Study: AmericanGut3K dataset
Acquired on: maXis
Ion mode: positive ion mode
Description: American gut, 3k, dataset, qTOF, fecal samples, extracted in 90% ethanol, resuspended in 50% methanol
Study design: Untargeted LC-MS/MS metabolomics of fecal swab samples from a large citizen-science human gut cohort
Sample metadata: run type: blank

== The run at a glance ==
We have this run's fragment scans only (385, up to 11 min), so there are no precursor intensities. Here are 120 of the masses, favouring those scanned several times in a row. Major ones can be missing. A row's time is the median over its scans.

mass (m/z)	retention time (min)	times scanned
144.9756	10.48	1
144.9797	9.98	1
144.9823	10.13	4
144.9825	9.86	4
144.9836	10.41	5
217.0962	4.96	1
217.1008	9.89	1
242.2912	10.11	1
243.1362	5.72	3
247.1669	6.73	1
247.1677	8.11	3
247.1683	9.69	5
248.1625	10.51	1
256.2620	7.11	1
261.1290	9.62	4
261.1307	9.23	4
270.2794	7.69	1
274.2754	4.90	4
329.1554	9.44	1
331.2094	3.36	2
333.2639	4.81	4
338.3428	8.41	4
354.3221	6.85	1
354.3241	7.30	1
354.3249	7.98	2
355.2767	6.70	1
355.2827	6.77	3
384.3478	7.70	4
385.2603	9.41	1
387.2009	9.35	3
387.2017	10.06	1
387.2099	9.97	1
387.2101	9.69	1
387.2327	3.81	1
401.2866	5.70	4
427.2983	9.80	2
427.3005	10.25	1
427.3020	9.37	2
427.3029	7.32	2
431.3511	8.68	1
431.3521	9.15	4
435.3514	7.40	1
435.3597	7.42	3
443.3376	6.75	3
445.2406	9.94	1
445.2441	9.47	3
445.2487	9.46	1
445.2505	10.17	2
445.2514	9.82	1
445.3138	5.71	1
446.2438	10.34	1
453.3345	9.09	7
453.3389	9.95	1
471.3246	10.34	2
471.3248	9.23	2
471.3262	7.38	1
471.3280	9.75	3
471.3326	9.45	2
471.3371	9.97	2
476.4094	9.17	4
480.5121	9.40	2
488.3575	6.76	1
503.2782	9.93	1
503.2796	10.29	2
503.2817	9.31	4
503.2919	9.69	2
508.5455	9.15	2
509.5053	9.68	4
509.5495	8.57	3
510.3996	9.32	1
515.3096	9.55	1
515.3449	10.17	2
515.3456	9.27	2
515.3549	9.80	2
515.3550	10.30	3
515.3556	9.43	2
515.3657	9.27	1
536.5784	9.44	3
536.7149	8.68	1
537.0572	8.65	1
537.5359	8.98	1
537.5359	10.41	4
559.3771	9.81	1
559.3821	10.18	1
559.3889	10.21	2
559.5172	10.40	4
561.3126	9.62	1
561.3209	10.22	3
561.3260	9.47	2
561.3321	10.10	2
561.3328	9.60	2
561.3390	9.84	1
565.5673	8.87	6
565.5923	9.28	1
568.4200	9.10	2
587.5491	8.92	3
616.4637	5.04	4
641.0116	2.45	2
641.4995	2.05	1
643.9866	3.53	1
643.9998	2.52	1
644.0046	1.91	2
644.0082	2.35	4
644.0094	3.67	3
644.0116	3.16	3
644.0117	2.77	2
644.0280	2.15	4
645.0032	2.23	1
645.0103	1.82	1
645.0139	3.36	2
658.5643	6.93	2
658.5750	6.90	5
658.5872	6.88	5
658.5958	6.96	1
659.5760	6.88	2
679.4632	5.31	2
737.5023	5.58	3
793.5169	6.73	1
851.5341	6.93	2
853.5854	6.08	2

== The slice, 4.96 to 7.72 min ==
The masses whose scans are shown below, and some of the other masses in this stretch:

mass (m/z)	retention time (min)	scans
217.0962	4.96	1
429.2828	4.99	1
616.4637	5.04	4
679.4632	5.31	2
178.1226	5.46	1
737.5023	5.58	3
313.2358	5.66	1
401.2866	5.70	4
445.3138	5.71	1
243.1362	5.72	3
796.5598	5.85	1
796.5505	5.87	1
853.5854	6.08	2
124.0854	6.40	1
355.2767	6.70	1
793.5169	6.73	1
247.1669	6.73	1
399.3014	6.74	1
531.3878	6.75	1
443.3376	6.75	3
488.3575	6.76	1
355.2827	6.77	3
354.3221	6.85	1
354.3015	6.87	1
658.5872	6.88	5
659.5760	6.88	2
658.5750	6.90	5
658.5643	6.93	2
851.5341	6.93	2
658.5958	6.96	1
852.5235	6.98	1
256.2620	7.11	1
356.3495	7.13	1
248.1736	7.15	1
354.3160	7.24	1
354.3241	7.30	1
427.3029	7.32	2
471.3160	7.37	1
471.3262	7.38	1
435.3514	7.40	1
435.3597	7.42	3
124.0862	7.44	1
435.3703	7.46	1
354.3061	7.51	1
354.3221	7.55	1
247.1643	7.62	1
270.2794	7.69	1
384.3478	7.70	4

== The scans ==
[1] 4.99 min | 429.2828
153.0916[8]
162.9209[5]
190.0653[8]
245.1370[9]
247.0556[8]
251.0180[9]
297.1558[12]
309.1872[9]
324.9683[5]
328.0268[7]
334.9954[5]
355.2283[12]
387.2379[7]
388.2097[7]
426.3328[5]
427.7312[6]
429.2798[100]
Ion formula probably C21H42NaO7+. This ion alone may not settle the call.

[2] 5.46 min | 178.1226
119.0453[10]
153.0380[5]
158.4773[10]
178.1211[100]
Composition C11H16NO+; not identified further. A better scan would help confirm this.

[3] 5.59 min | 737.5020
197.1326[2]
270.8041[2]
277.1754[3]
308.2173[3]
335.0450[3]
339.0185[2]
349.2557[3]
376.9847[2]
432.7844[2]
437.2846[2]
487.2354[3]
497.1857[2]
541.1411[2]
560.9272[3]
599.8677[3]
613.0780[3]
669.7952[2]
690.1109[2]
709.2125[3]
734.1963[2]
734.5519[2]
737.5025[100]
Ion formula probably C36H74NaO13+. This ion alone may not settle the call.

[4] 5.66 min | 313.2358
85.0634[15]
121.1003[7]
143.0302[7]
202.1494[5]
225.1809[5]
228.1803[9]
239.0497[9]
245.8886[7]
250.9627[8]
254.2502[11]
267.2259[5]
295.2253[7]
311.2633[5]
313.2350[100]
Composition C18H33O4+; not identified further. A better scan would help confirm this.

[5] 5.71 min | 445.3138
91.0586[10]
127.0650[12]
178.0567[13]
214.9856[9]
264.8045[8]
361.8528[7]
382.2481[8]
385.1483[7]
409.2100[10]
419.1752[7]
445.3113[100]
Ion formula probably C22H46NaO7+. This ion alone may not settle the call.

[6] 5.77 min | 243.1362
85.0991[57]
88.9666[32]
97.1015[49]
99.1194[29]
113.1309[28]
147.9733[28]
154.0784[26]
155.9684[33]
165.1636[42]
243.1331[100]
Ion formula probably C14H20NaO2+. A better scan would help confirm this.

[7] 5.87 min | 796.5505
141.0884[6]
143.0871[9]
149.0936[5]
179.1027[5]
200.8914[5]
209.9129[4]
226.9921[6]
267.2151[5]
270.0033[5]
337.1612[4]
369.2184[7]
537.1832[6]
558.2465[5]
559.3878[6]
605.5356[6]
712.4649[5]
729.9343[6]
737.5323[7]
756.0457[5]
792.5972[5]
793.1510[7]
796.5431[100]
Ion formula probably C42H80NNaO9P+. This ion alone may not settle the call.

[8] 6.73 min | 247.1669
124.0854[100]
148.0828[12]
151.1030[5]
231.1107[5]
Ion formula probably C12H19N6+. A better scan would help confirm this.

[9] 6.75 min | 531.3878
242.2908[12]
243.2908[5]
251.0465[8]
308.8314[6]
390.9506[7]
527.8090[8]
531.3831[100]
Ion formula probably C27H56NaO8+. This ion alone may not settle the call.

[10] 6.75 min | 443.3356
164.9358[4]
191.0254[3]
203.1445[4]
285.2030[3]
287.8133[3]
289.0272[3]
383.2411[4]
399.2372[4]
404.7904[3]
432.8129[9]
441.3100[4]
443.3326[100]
Ion formula probably C23H48NaO6+. This ion alone may not settle the call.

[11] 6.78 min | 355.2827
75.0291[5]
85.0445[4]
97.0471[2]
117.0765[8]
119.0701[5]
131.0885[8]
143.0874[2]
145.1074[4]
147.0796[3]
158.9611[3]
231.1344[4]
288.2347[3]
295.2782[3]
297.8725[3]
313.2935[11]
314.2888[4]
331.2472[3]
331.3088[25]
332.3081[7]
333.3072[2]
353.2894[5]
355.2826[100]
Ion formula probably C21H39O4+. A better scan would help confirm this.

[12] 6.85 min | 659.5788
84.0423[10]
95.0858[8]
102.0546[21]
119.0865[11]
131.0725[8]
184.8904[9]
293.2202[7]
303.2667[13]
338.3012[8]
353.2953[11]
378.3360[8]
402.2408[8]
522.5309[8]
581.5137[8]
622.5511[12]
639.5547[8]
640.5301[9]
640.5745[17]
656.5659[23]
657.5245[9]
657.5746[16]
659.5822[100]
Low-mass fragments fit 102.0546 C4H8NO2+, 95.0858 C7H11+.

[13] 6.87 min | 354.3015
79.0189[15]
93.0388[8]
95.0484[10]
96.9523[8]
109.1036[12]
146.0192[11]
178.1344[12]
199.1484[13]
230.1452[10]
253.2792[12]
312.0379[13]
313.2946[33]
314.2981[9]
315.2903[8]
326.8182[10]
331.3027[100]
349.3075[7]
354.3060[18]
Ion formula probably C21H40NO3+. A better scan would help confirm this. Some main peaks are unassigned, so the spectrum may be mixed.

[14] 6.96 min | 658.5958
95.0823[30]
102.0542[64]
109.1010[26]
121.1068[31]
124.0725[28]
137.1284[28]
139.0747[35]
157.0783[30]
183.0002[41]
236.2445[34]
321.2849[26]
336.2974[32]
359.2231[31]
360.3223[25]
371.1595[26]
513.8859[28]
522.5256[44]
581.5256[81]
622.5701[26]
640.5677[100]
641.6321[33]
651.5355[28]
Low-mass fragments fit 109.1010 C8H13+, 102.0542 C4H8NO2+.

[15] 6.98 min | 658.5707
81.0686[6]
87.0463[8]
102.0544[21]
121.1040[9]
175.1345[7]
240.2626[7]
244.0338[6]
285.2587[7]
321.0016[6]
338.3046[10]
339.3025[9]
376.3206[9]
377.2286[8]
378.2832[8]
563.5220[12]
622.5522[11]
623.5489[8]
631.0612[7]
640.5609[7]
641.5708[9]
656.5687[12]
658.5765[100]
Losses from the precursor: H2O to 640.5609. Low-mass fragments fit 102.0544 C4H8NO2+.

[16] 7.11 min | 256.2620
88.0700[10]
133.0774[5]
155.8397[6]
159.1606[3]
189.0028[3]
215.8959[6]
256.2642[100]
Composition C16H34NO+; not identified further. A better scan would help confirm this.

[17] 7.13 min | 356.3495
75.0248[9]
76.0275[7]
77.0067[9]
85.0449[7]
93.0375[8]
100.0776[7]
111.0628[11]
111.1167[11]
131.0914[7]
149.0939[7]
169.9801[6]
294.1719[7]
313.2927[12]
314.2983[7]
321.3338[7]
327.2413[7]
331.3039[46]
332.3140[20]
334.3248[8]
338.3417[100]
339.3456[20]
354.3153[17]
Composition C22H46NO2+; not identified further. A better scan would help confirm this.

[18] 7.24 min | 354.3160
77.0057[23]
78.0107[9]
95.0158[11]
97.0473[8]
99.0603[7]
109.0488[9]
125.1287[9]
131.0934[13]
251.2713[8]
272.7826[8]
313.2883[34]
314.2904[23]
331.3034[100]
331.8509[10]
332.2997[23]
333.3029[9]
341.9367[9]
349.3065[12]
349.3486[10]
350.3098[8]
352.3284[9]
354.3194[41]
Low-mass fragments fit 109.0488 C3H9O4+.

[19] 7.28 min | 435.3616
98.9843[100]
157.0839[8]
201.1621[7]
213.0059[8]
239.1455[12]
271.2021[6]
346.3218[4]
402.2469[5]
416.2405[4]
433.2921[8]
C24H52O4P+; most likely C24H51O4P as [M+H]+. No structure assigned. (p = 0.72). Likely class: Organic phosphoric acids and derivatives. A better scan would help confirm this.
Fragment ions:
  m/z 98.9843 H4O4P+
  m/z 201.1621 C15H21+
Possible structures for C24H51O4P [M+H]+ (probability):
  Tris(2-ethylhexyl)phosphate, CCCCC(CC)COP(=O)(OCC(CC)CCCC)OCC(CC)CCCC (0.35)
  didodecyl hydrogen phosphate, CCCCCCCCCCCCOP(=O)(O)OCCCCCCCCCCCC (0.04)
  trioctyl phosphate, CCCCCCCCOP(=O)(OCCCCCCCC)OCCCCCCCC (0.04)
  other (0.57)

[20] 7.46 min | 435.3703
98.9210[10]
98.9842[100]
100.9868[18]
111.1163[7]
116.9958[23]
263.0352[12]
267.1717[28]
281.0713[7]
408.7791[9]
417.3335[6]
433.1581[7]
Ion formula probably C24H51O6+. A better scan would help confirm this. Some main peaks are unassigned, so the spectrum may be mixed.

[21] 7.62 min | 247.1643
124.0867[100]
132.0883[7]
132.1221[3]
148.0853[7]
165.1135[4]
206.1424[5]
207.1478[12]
Ion formula probably C12H19N6+. (p = 0.74).
Fragment ions:
  m/z 124.0867 C6H10N3+
  m/z 165.1135 C8H13N4+
  m/z 207.1478 C10H17N5+•

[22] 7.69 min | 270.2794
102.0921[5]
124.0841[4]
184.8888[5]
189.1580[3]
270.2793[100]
C17H36NO+; most likely C17H35NO as [M+H]+. No structure assigned.

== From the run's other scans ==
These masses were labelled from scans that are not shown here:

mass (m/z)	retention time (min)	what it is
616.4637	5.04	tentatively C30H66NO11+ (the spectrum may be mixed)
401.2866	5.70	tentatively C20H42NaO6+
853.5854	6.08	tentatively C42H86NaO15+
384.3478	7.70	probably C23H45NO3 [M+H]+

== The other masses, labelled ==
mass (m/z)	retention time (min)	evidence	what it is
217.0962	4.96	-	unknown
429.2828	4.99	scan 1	tentatively C21H42NaO7+
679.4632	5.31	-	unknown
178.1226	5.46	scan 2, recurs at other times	probably C11H16NO+ (perhaps background, or a peak's tail)
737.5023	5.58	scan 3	tentatively C36H74NaO13+
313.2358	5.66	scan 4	probably C18H33O4+
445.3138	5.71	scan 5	tentatively C22H46NaO7+
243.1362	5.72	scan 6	tentatively C14H20NaO2+
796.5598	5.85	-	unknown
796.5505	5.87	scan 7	tentatively C42H80NNaO9P+
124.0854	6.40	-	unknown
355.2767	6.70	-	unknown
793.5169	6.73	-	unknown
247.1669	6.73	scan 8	tentatively C12H19N6+
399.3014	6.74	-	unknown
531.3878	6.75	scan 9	tentatively C27H56NaO8+
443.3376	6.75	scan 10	tentatively C23H48NaO6+
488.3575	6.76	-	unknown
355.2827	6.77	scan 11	tentatively C21H39O4+
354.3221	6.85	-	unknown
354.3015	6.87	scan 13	tentatively C21H40NO3+ (the spectrum may be mixed)
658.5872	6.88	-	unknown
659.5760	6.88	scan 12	unknown
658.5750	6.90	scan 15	unknown
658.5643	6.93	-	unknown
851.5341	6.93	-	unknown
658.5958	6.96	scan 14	unknown
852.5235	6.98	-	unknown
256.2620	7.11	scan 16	probably C16H34NO+
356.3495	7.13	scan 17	probably C22H46NO2+
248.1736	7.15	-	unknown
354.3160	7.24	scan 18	unknown
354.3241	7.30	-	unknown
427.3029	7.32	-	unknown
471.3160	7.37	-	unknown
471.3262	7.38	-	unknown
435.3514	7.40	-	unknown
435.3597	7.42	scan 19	probably C24H51O4P [M+H]+
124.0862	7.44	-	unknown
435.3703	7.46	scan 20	tentatively C24H51O6+ (the spectrum may be mixed)
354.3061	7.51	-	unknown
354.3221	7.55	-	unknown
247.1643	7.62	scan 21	tentatively C12H19N6+
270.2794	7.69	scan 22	probably C17H35NO [M+H]+